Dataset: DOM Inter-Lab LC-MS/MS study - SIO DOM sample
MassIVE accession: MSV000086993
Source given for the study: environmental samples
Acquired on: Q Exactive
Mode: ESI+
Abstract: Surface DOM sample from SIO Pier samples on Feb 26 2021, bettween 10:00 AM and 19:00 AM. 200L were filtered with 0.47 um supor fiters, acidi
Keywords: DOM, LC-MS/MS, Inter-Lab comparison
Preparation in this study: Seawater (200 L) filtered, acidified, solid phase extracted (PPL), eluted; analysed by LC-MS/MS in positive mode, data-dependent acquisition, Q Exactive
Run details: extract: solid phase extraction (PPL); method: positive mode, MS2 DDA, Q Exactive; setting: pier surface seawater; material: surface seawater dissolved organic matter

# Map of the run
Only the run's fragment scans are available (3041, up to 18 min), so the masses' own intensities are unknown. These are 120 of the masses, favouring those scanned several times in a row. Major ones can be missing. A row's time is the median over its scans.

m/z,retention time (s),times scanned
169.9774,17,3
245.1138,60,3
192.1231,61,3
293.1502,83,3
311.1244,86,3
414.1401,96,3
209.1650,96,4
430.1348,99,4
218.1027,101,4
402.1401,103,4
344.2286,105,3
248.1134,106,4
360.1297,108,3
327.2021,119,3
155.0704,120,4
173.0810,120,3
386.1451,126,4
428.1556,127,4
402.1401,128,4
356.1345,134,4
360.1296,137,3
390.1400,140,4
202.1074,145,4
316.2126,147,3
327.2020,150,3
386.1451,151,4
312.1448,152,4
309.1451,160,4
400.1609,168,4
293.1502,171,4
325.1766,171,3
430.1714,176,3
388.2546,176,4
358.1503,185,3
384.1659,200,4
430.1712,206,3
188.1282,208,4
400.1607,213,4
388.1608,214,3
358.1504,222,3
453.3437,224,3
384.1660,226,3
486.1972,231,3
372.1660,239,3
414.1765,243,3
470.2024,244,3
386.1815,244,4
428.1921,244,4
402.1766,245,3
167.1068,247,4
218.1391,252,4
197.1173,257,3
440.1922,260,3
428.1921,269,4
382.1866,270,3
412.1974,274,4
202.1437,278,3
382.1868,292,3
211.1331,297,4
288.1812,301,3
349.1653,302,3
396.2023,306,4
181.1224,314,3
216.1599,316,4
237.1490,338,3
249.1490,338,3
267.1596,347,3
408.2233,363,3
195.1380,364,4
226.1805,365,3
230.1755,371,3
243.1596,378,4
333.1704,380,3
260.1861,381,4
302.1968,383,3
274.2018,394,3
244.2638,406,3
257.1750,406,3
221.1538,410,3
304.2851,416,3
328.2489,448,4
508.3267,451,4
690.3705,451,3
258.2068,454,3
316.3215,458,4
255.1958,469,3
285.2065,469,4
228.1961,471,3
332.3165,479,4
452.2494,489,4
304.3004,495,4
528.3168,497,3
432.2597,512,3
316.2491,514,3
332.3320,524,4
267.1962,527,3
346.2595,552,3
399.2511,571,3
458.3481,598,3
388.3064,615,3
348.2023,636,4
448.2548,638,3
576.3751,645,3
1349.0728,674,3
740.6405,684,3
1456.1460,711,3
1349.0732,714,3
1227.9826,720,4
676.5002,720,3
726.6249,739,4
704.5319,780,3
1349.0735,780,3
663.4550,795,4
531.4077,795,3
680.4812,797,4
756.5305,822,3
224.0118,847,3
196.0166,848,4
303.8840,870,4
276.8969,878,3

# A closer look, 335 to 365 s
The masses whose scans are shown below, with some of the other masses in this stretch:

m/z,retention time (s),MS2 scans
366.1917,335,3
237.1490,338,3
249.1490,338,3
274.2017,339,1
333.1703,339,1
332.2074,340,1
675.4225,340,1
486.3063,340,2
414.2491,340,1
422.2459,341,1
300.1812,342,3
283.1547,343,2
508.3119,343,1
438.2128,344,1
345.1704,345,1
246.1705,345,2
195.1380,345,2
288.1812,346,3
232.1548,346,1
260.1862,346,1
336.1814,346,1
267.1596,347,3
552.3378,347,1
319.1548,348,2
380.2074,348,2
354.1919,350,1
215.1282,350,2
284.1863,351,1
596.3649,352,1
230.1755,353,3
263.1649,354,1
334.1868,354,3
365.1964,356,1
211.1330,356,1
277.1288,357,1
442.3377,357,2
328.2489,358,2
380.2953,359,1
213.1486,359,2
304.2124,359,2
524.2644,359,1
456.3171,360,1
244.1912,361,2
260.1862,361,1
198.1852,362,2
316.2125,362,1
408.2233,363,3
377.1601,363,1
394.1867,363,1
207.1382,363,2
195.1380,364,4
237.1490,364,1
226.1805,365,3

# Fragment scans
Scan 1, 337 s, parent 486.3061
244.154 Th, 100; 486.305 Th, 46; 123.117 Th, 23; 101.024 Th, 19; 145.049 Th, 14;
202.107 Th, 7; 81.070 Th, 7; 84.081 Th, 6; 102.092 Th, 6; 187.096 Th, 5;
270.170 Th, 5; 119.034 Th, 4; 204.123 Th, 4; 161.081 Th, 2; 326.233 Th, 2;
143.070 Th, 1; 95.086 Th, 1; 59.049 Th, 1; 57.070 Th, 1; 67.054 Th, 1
Best ion formula, uncertain: C25H44NO8+.
Peaks:
  81.070 C6H9+
  84.081 C5H10N+
  101.024 C4H5O3+
  102.092 C5H12NO+
  123.117 C9H15+
  145.049 C6H9O4+
  187.096 C9H15O4+
  202.107 C9H16NO4+
  244.154 C12H22NO4+
  270.170 C14H24NO4+
  486.305 C25H44NO8+ precursor
Candidates for C25H43NO8 [M+H]+, with the chance of each:
  CC(C)OC(=O)CCC(=O)OCCN1C(C)(C)CC(OC(=O)CCC(=O)OC(C)C)CC1(C)C (in silico), p=0.11
  something else, p=0.89

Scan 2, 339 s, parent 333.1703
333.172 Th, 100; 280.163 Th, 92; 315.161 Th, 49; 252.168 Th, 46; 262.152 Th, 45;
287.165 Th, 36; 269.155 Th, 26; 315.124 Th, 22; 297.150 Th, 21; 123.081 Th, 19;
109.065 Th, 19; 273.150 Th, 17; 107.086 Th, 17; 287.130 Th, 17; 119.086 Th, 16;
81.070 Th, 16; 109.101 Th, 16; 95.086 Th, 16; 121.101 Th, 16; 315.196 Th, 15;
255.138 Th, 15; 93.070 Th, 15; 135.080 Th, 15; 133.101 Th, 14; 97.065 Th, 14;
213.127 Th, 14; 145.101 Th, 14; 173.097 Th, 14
Composition C19H25O5+; not identified further.
Peaks:
  81.070 C6H9+
  93.070 C7H9+
  95.086 C7H11+
  97.065 C6H9O+
  107.086 C8H11+
  109.065 C7H9O+
  109.101 C8H13+
  119.086 C9H11+
  133.101 C10H13+
  135.080 C9H11O+
  145.101 C11H13+
  173.097 C12H13O+
  213.127 C15H17O+
  255.138 C17H19O2+
  269.155 C18H21O2+
  333.172 C19H25O5+ precursor

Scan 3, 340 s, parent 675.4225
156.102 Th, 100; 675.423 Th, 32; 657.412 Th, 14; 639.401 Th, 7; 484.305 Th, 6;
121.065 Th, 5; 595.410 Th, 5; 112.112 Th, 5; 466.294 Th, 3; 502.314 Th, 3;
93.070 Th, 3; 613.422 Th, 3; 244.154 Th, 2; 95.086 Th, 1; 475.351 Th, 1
Neutral losses: H2O to 657.412. Ranked ion formulas (unconfirmed): C37H59N2O9+, score 0.78. The first would be C37H58N2O9 as [M+H]+. If C37H59N2O9+: assigned ions: 657.412 C37H57N2O8+, 639.401 C37H55N2O7+, 595.410 C36H55N2O5+, 484.305 C29H42NO5+, 156.102 C8H14NO2+, 121.065 C8H9O+, 112.112 C7H14N+.

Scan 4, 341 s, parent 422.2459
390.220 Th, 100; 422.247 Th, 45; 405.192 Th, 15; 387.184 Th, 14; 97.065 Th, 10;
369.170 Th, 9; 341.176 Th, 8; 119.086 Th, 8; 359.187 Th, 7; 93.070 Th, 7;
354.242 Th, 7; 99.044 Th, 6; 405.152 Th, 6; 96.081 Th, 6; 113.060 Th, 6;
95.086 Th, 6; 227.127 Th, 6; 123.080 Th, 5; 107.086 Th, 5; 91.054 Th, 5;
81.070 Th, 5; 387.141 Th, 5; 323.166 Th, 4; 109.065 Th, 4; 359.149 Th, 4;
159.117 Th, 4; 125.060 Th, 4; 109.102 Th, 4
Neutral losses: CH4O to 390.220. Small ions: 119.086 C9H11+, 113.060 C6H9O2+, 107.086 C8H11+, 99.044 C5H7O2+, 97.065 C6H9O+, 96.081 C6H10N+, 95.086 C7H11+, 93.070 C7H9+, 91.054 C7H7+. Ranked ion formulas (unconfirmed): C23H37NO4P+, score 0.10.

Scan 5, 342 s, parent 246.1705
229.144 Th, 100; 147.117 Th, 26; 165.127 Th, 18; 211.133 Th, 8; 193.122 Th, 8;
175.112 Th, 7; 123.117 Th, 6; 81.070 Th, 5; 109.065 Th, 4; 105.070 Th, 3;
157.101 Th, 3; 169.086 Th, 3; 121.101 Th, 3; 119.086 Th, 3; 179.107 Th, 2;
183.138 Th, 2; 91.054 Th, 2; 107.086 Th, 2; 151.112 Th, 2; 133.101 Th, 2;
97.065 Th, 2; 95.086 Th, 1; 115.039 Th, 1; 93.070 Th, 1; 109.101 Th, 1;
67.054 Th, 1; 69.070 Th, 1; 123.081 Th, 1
Composition C12H24NO4+; not identified further. Likely class: Fatty Acyls.
Peaks:
  81.070 C6H9+
  123.117 C9H15+
  147.117 C11H15+
  165.127 C11H17O+
  175.112 C12H15O+
  193.122 C12H17O2+
  211.133 C12H19O3+
  229.144 C12H21O4+

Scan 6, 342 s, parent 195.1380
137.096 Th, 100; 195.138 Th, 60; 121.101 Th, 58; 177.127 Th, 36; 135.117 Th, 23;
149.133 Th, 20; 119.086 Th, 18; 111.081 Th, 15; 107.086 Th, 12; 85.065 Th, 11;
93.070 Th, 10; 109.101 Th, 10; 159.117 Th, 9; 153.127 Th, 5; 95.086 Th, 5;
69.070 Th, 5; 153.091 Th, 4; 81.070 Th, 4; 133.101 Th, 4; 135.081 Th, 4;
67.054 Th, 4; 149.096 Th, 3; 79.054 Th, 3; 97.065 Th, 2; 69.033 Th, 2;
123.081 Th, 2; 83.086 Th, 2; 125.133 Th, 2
Composition C12H19O2+; not identified further.
Peaks:
  69.070 C5H9+
  85.065 C5H9O+
  93.070 C7H9+
  95.086 C7H11+
  107.086 C8H11+
  109.101 C8H13+
  111.081 C7H11O+
  119.086 C9H11+
  135.117 C10H15+
  137.096 C9H13O+
  149.133 C11H17+
  153.091 C9H13O2+
  153.127 C10H17O+
  159.117 C12H15+
  177.127 C12H17O+
  195.138 C12H19O2+ precursor
Candidates for C12H18O2 [M+H]+, with the chance of each:
  3,4,4-trimethyl-5-(2-oxopropyl)cyclohex-2-en-1-one, CC(=O)CC1CC(=O)C=C(C)C1(C)C, p=0.11
  7,7-dimethyl-1-(2-oxopropyl)bicyclo[2.2.1]heptan-2-one, CC(=O)CC12CCC(CC1=O)C2(C)C, p=0.07
  something else, p=0.82

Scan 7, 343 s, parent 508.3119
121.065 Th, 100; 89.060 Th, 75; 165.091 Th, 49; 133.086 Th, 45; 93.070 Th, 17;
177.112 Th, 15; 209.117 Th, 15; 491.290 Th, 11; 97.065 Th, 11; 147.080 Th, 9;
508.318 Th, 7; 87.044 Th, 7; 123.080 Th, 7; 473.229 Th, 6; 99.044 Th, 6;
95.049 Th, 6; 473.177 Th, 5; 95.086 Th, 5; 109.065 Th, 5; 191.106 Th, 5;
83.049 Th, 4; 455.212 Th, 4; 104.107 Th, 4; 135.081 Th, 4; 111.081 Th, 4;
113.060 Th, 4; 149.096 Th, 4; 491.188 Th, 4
Likely OCCOCCOCCOCCOCCOCCOCCOCCOCCOc1ccccc1 (C24H42O10, [M+NH4]+). Likely class: Phenol ethers.
Peaks:
  83.049 C5H7O+
  87.044 C4H7O2+
  89.060 C4H9O2+ (*CCOCCO)
  93.070 C7H9+
  95.049 C6H7O+ (*Oc1ccccc1)
  95.086 C7H11+
  97.065 C6H9O+
  99.044 C5H7O2+
  109.065 C7H9O+ (*COc1ccccc1)
  111.081 C7H11O+
  113.060 C6H9O2+
  121.065 C8H9O+ (*CCOc1ccccc1)
  133.086 C6H13O3+ (*CCOCCOCCO)
  135.081 C9H11O+
  147.080 C10H11O+
  149.096 C10H13O+
  165.091 C10H13O2+ (*CCOCCOc1ccccc1)
  177.112 C8H17O4+ (*CCOCCOCCOCCO)
  191.106 C12H15O2+
  209.117 C12H17O3+ (*CCOCCOCCOc1ccccc1)
Candidates for C24H42O10 [M+NH4]+, with the chance of each:
  OCCOCCOCCOCCOCCOCCOCCOCCOCCOc1ccccc1, p=0.74
  something else, p=0.26

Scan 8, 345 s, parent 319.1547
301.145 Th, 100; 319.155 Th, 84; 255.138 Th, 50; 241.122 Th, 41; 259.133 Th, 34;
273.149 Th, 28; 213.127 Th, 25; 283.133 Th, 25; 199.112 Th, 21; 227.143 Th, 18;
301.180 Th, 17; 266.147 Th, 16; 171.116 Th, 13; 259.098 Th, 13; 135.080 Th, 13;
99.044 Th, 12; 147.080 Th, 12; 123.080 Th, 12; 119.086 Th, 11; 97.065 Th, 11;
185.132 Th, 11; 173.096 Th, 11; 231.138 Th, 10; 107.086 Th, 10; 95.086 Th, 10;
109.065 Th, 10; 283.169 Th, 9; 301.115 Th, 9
Composition C18H23O5+; not identified further.
Peaks:
  95.086 C7H11+
  97.065 C6H9O+
  99.044 C5H7O2+
  107.086 C8H11+
  109.065 C7H9O+
  119.086 C9H11+
  135.080 C9H11O+
  147.080 C10H11O+
  171.116 C13H15+
  173.096 C12H13O+
  185.132 C14H17+
  199.112 C14H15O+
  213.127 C15H17O+
  227.143 C16H19O+
  231.138 C15H19O2+
  241.122 C16H17O2+
  255.138 C17H19O2+
  259.133 C16H19O3+
  273.149 C17H21O3+
  283.133 C18H19O3+
  319.155 C18H23O5+ precursor

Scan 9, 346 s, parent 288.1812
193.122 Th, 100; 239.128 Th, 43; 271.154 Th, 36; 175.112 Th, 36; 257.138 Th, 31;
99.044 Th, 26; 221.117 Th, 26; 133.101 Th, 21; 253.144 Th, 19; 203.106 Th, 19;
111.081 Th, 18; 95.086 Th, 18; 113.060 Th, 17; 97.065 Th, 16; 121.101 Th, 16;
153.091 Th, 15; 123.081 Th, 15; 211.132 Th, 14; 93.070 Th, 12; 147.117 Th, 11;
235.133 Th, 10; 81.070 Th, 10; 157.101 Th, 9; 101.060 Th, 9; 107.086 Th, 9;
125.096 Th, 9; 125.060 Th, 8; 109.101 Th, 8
Composition C14H26NO5+; not identified further.
Peaks:
  81.070 C6H9+
  93.070 C7H9+
  95.086 C7H11+
  97.065 C6H9O+
  99.044 C5H7O2+
  101.060 C5H9O2+
  107.086 C8H11+
  109.101 C8H13+
  111.081 C7H11O+
  113.060 C6H9O2+
  125.060 C7H9O2+
  125.096 C8H13O+
  133.101 C10H13+
  147.117 C11H15+
  153.091 C9H13O2+
  157.101 C12H13+
  175.112 C12H15O+
  193.122 C12H17O2+
  203.106 C13H15O2+
  211.132 C12H19O3+
  221.117 C13H17O3+
  235.133 C14H19O3+
  239.128 C13H19O4+
  253.144 C14H21O4+
  257.138 C13H21O5+
  271.154 C14H23O5+

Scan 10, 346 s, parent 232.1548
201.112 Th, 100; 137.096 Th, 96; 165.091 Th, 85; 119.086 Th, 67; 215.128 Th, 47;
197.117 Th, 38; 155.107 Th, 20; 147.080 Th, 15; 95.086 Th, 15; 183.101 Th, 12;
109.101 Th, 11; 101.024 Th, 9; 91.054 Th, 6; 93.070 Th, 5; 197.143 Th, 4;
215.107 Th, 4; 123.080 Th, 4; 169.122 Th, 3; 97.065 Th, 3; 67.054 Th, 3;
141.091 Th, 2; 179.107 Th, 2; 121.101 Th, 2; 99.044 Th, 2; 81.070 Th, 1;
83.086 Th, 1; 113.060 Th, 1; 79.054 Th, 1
Composition C11H22NO4+; not identified further.
Peaks:
  91.054 C7H7+
  93.070 C7H9+
  95.086 C7H11+
  101.024 C4H5O3+
  109.101 C8H13+
  119.086 C9H11+
  137.096 C9H13O+
  147.080 C10H11O+
  155.107 C9H15O2+
  165.091 C10H13O2+
  183.101 C10H15O3+
  197.117 C11H17O3+
  201.112 C10H17O4+
  215.128 C11H19O4+

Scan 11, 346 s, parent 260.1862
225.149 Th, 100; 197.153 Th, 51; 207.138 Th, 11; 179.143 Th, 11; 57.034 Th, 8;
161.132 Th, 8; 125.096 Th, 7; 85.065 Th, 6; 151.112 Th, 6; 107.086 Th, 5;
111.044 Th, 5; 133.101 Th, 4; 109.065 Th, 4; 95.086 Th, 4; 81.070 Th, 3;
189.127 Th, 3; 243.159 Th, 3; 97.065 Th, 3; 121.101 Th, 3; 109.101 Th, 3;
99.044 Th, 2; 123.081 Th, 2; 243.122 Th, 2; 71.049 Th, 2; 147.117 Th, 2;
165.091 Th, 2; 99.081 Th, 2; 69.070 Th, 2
C13H26NO4+; most likely C13H22O4 as [M+NH4]+. No structure assigned.
Peaks:
  57.034 C3H5O+
  85.065 C5H9O+
  107.086 C8H11+
  109.065 C7H9O+
  111.044 C6H7O2+
  125.096 C8H13O+
  133.101 C10H13+
  151.112 C10H15O+
  161.132 C12H17+
  179.143 C12H19O+
  197.153 C12H21O2+
  207.138 C13H19O2+
  225.149 C13H21O3+

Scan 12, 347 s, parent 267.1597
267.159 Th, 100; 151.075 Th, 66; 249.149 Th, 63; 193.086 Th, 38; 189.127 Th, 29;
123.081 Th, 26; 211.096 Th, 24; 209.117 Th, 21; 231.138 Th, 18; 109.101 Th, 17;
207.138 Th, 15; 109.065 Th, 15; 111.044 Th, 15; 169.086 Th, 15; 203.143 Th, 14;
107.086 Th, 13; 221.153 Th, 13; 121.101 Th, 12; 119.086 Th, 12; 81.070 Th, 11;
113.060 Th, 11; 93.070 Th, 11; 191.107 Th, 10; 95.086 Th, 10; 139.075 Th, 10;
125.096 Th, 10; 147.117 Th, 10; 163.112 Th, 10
Composition C15H23O4+; not identified further.
Peaks:
  81.070 C6H9+
  93.070 C7H9+
  95.086 C7H11+
  107.086 C8H11+
  109.065 C7H9O+
  109.101 C8H13+
  111.044 C6H7O2+
  113.060 C6H9O2+
  119.086 C9H11+
  125.096 C8H13O+
  139.075 C8H11O2+
  147.117 C11H15+
  151.075 C9H11O2+
  163.112 C11H15O+
  169.086 C9H13O3+
  189.127 C13H17O+
  191.107 C12H15O2+
  193.086 C11H13O3+
  203.143 C14H19O+
  207.138 C13H19O2+
  209.117 C12H17O3+
  211.096 C11H15O4+
  221.153 C14H21O2+
  231.138 C15H19O2+
  249.149 C15H21O3+
  267.159 C15H23O4+ precursor

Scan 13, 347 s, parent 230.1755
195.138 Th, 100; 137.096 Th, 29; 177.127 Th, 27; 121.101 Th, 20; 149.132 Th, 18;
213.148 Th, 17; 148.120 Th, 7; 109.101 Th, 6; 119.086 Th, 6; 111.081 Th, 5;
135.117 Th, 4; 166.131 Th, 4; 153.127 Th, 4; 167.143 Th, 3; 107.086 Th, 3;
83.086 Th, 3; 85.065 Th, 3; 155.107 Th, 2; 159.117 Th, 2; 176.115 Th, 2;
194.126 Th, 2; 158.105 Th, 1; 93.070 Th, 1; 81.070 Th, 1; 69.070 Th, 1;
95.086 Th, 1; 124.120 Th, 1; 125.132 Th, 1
C12H24NO3+; most likely C12H20O3 as [M+NH4]+. No structure assigned. Likely class: Lactones.
Peaks:
  109.101 C8H13+
  111.081 C7H11O+
  119.086 C9H11+
  135.117 C10H15+
  137.096 C9H13O+
  149.132 C11H17+
  177.127 C12H17O+
  195.138 C12H19O2+
  213.148 C12H21O3+

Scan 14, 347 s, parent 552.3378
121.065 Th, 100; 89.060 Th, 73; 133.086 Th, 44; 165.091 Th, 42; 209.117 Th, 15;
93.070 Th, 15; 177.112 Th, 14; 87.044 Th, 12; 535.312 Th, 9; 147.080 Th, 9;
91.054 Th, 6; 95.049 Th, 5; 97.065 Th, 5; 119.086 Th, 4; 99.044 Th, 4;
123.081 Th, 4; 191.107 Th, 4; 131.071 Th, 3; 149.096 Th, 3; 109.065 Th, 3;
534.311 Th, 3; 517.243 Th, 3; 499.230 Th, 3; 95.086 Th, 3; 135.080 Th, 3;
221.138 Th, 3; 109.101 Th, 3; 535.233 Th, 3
Likely OCCOCCOCCOCCOCCOCCOCCOCCOCCOCCOc1ccccc1 (C26H46O11, [M+NH4]+). Likely class: Phenol ethers.
Peaks:
  87.044 C4H7O2+
  89.060 C4H9O2+ (*CCOCCO)
  91.054 C7H7+
  93.070 C7H9+
  95.049 C6H7O+ (*Oc1ccccc1)
  97.065 C6H9O+
  119.086 C9H11+
  121.065 C8H9O+ (*CCOc1ccccc1)
  133.086 C6H13O3+ (*CCOCCOCCO)
  147.080 C10H11O+
  165.091 C10H13O2+ (*CCOCCOc1ccccc1)
  177.112 C8H17O4+ (*CCOCCOCCOCCO)
  209.117 C12H17O3+ (*CCOCCOCCOc1ccccc1)
  535.312 C26H47O11+
Candidates for C26H46O11 [M+NH4]+, with the chance of each:
  OCCOCCOCCOCCOCCOCCOCCOCCOCCOCCOc1ccccc1, p=0.73
  something else, p=0.27

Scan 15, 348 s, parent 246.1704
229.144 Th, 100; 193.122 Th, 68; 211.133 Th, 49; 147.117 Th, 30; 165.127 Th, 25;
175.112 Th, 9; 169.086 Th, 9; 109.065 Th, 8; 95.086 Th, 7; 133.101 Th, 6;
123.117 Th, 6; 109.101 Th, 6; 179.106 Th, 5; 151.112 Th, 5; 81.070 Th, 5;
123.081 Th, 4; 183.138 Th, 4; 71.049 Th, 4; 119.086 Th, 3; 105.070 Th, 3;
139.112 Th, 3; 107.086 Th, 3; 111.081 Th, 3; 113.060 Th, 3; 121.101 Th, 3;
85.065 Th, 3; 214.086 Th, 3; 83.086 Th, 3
C12H24NO4+; most likely C12H20O4 as [M+NH4]+. No structure assigned.
Peaks:
  81.070 C6H9+
  95.086 C7H11+
  109.065 C7H9O+
  109.101 C8H13+
  123.117 C9H15+
  133.101 C10H13+
  147.117 C11H15+
  151.112 C10H15O+
  165.127 C11H17O+
  169.086 C9H13O3+
  175.112 C12H15O+
  179.106 C11H15O2+
  193.122 C12H17O2+
  211.133 C12H19O3+
  229.144 C12H21O4+

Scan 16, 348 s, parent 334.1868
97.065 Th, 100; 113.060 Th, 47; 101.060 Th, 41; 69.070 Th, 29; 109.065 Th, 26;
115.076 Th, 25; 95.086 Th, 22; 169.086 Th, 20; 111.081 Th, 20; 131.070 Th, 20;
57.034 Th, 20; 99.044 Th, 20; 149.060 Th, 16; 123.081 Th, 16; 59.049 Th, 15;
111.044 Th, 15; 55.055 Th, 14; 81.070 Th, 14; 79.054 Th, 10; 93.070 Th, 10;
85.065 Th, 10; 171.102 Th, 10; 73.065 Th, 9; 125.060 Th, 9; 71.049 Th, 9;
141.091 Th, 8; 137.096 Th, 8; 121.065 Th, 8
C15H28NO7+; most likely C15H24O7 as [M+NH4]+. No structure assigned.
Peaks:
  55.055 C4H7+
  57.034 C3H5O+
  59.049 C3H7O+
  69.070 C5H9+
  71.049 C4H7O+
  73.065 C4H9O+
  79.054 C6H7+
  81.070 C6H9+
  85.065 C5H9O+
  93.070 C7H9+
  95.086 C7H11+
  97.065 C6H9O+
  99.044 C5H7O2+
  101.060 C5H9O2+
  109.065 C7H9O+
  111.044 C6H7O2+
  111.081 C7H11O+
  113.060 C6H9O2+
  115.076 C6H11O2+
  121.065 C8H9O+
  125.060 C7H9O2+
  131.070 C6H11O3+
  137.096 C9H13O+
  141.091 C8H13O2+
  149.060 C9H9O2+
  169.086 C9H13O3+
  171.102 C9H15O3+

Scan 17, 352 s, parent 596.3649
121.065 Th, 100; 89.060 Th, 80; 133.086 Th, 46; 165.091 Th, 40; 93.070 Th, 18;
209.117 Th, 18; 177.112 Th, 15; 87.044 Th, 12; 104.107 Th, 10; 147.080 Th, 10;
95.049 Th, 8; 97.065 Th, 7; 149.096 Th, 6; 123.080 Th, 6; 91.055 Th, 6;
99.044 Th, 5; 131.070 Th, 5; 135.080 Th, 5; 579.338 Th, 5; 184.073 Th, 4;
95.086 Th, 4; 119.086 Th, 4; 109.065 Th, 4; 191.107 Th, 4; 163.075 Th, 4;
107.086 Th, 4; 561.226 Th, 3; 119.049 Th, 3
Likely OCCOCCOCCOCCOCCOCCOCCOCCOCCOCCOCCOc1ccccc1 (C28H50O12, [M+NH4]+). Likely class: Phenol ethers.
Peaks:
  87.044 C4H7O2+
  89.060 C4H9O2+ (*CCOCCO)
  91.055 C7H7+
  93.070 C7H9+
  95.049 C6H7O+ (*Oc1ccccc1)
  95.086 C7H11+
  97.065 C6H9O+
  99.044 C5H7O2+
  109.065 C7H9O+ (*COc1ccccc1)
  119.086 C9H11+
  121.065 C8H9O+ (*CCOc1ccccc1)
  131.070 C6H11O3+
  133.086 C6H13O3+ (*CCOCCOCCO)
  135.080 C9H11O+
  147.080 C10H11O+
  149.096 C10H13O+
  165.091 C10H13O2+ (*CCOCCOc1ccccc1)
  177.112 C8H17O4+ (*CCOCCOCCOCCO)
  209.117 C12H17O3+ (*CCOCCOCCOc1ccccc1)
  579.338 C28H51O12+
Candidates for C28H50O12 [M+NH4]+, with the chance of each:
  OCCOCCOCCOCCOCCOCCOCCOCCOCCOCCOCCOc1ccccc1, p=0.76
  something else, p=0.24

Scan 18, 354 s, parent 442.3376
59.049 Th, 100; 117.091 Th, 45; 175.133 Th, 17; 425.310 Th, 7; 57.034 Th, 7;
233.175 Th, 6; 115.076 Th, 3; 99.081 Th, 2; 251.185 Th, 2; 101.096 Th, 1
Likely PPG (7), CC(O)COC(C)COC(C)COC(C)COC(C)COC(C)COC(C)CO (C21H44O8, [M+NH4]+). Likely class: Organooxygen compounds.
Peaks:
  57.034 C3H5O+
  59.049 C3H7O+
  117.091 C6H13O2+
  175.133 C9H19O3+
  233.175 C12H25O4+
  425.310 C21H45O8+
Candidates for C21H44O8 [M+NH4]+, with the chance of each:
  PPG (7), CC(O)COC(C)COC(C)COC(C)COC(C)COC(C)COC(C)CO, p=0.86
  CC(O)COCC(C)OCC(C)OCC(C)OCC(C)OCC(C)OCC(C)O, p=0.03
  something else, p=0.11

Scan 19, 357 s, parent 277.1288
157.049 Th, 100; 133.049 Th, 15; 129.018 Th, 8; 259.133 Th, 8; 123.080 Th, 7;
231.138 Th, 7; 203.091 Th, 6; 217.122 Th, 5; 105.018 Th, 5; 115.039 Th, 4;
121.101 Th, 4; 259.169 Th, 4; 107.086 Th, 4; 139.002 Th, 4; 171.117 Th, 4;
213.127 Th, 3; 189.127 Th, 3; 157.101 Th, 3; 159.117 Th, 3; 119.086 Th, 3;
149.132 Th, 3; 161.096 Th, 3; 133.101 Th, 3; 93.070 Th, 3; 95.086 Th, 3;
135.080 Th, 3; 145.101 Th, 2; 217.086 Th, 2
Tentatively Triethyl citrate, CCOC(=O)CC(O)(CC(=O)OCC)C(=O)OCC (C12H20O7, [M+H]+).
Peaks:
  105.018 C3H5O4+
  129.018 C5H5O4+
  133.049 C5H9O4+
  157.049 C7H9O4+
  203.091 C9H15O5+
Candidates for C12H20O7 [M+H]+, with the chance of each:
  Triethyl citrate, CCOC(=O)CC(O)(CC(=O)OCC)C(=O)OCC, p=0.61
  something else, p=0.39

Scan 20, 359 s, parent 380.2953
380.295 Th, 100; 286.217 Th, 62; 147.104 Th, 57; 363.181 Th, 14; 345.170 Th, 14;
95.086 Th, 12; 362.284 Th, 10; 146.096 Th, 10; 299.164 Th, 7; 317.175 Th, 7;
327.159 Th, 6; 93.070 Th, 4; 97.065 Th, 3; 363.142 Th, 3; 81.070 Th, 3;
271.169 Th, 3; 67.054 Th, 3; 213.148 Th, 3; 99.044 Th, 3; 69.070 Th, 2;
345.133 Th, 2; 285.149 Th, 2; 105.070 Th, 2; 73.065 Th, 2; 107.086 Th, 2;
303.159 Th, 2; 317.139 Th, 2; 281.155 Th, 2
Best ion formula, uncertain: C26H38NO+.
Peaks:
  67.054 C5H7+
  69.070 C5H9+
  81.070 C6H9+
  93.070 C7H9+
  95.086 C7H11+
  97.065 C6H9O+
  146.096 C10H12N+
  147.104 C10H13N+•
  286.217 C19H28NO+
  362.284 C26H36N+
  380.295 C26H38NO+ precursor

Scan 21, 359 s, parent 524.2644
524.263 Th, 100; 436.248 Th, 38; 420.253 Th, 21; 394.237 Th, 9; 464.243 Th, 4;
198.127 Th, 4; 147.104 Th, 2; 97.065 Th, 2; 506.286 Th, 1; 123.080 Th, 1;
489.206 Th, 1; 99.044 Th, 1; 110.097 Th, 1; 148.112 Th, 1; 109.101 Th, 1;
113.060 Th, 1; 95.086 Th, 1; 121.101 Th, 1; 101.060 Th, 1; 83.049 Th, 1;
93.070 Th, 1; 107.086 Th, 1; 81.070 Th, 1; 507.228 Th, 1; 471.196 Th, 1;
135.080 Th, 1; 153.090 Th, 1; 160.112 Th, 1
Best ion formula, uncertain: C30H38NO7+.
Peaks:
  97.065 C6H9O+
  198.127 C14H16N+
  394.237 C25H32NO3+
  420.253 C27H34NO3+
  436.248 C27H34NO4+
  464.243 C28H34NO5+
  524.263 C30H38NO7+ precursor

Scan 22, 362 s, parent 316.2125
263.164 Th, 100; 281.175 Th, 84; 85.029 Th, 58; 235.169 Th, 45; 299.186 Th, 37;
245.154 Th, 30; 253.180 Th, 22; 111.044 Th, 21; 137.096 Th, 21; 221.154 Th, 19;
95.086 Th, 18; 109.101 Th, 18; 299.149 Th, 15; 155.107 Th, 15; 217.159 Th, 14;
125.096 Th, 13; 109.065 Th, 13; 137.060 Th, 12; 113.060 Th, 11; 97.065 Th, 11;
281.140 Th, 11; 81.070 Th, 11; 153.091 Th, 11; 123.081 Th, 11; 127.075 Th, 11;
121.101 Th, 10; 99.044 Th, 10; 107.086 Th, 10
Composition C16H30NO5+; not identified further.
Peaks:
  81.070 C6H9+
  85.029 C4H5O2+
  95.086 C7H11+
  97.065 C6H9O+
  99.044 C5H7O2+
  107.086 C8H11+
  109.065 C7H9O+
  109.101 C8H13+
  111.044 C6H7O2+
  113.060 C6H9O2+
  125.096 C8H13O+
  127.075 C7H11O2+
  137.060 C8H9O2+
  137.096 C9H13O+
  153.091 C9H13O2+
  155.107 C9H15O2+
  217.159 C15H21O+
  221.154 C14H21O2+
  235.169 C15H23O2+
  245.154 C16H21O2+
  253.180 C15H25O3+
  263.164 C16H23O3+
  281.175 C16H25O4+
  299.186 C16H27O5+

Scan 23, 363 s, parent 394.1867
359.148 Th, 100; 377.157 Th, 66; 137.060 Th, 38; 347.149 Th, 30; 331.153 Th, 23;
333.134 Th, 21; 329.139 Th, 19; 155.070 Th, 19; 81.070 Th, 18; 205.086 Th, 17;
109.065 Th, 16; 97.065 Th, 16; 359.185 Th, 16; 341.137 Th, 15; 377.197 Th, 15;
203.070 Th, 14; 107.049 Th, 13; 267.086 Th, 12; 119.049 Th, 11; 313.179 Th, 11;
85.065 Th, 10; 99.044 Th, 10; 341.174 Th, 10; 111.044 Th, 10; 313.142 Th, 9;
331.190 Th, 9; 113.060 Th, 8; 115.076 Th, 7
C20H28NO7+; most likely C20H24O7 as [M+NH4]+. No structure assigned.
Peaks:
  81.070 C6H9+
  85.065 C5H9O+
  97.065 C6H9O+
  99.044 C5H7O2+
  107.049 C7H7O+
  109.065 C7H9O+
  111.044 C6H7O2+
  113.060 C6H9O2+
  115.076 C6H11O2+
  119.049 C8H7O+
  137.060 C8H9O2+
  155.070 C8H11O3+
  203.070 C12H11O3+
  205.086 C12H13O3+
  267.086 C13H15O6+
  329.139 C19H21O5+
  333.134 C18H21O6+
  347.149 C19H23O6+

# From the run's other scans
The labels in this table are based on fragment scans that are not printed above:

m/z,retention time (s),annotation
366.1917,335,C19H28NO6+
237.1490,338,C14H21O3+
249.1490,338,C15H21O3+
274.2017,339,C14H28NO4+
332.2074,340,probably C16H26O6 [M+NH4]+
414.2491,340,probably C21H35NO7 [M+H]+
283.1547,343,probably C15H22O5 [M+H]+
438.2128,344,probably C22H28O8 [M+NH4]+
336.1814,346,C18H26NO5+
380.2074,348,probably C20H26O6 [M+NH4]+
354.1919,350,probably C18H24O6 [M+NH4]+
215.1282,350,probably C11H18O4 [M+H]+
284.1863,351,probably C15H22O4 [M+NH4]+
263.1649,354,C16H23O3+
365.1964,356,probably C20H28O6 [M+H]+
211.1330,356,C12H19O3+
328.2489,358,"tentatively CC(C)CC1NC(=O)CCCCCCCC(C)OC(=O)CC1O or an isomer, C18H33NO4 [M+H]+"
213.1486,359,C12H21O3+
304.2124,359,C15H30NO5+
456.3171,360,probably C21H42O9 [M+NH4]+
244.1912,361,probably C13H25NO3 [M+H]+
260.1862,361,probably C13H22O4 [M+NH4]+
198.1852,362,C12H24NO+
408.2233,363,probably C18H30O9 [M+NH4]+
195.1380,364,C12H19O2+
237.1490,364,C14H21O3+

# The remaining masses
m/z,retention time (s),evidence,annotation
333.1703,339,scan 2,C19H25O5+
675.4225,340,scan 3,no label
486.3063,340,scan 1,tentatively C25H44NO8+
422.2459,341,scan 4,no label
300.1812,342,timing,probably [M+NH4]+ of the molecule that gives 283.1547 (C15H22O5)
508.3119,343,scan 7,"likely OCCOCCOCCOCCOCCOCCOCCOCCOCCOc1ccccc1, C24H42O10 [M+NH4]+, usually a lab contaminant"
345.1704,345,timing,probably [M+H-H2O]+ of the molecule that gives 380.2074 (C20H26O6)
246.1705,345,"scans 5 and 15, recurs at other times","probably C12H20O4 [M+NH4]+ (perhaps background, or a peak's tail)"
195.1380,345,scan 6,C12H19O2+
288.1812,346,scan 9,C14H26NO5+
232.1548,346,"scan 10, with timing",probably [M+NH4]+ of the molecule that gives 215.1282 (C11H18O4)
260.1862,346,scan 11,probably C13H22O4 [M+NH4]+
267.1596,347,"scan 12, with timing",probably [M+H]+ of the molecule that gives 284.1863 (C15H22O4)
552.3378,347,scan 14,"likely OCCOCCOCCOCCOCCOCCOCCOCCOCCOCCOc1ccccc1, C26H46O11 [M+NH4]+, usually a lab contaminant"
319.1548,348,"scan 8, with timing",probably [M+H-H2O]+ of the molecule that gives 354.1919 (C18H24O6)
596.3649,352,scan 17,"likely OCCOCCOCCOCCOCCOCCOCCOCCOCCOCCOCCOc1ccccc1, C28H50O12 [M+NH4]+, usually a lab contaminant"
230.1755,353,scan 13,probably C12H20O3 [M+NH4]+
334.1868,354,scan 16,probably C15H24O7 [M+NH4]+
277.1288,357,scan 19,"tentatively Triethyl citrate, C12H20O7 [M+H]+, usually a lab contaminant"
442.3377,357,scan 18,"likely PPG (7), C21H44O8 [M+NH4]+, usually a lab contaminant"
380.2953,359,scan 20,tentatively C26H38NO+
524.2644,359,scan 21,tentatively C30H38NO7+
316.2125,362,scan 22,C16H30NO5+
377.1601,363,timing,probably [M+H]+ of the molecule that gives 394.1867 (C20H24O7)
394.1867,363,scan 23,probably C20H24O7 [M+NH4]+
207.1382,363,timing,probably [M+H-2H2O]+ of the molecule that gives 260.1862 (C13H22O4)
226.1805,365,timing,probably [M+H-H2O]+ of the molecule that gives 244.1912 (C13H25NO3)

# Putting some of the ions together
- At 343 s, 2 masses probably come from one molecule, C15H22O5: 283.1547 [M+H]+ and 300.1812 [M+NH4]+.
- At 348 s, 2 masses probably come from one molecule, C20H26O6: 380.2074 [M+NH4]+ and 345.1704 [M+H-H2O]+.
- At 350 s, 2 masses probably come from one molecule, C18H24O6: 354.1919 [M+NH4]+ and 319.1548 [M+H-H2O]+.
- At 350 s, 2 masses probably come from one molecule, C11H18O4: 215.1282 [M+H]+ and 232.1548 [M+NH4]+.
- At 351 s, 2 masses probably come from one molecule, C15H22O4: 284.1863 [M+NH4]+ and 267.1596 [M+H]+.
- At 361 s, 2 masses probably come from one molecule, C13H25NO3: 244.1912 [M+H]+ and 226.1805 [M+H-H2O]+.
- At 361 s, 2 masses probably come from one molecule, C13H22O4: 260.1862 [M+NH4]+ and 207.1382 [M+H-2H2O]+.
- At 363 s, 2 masses probably come from one molecule, C20H24O7: 394.1867 [M+NH4]+ and 377.1601 [M+H]+.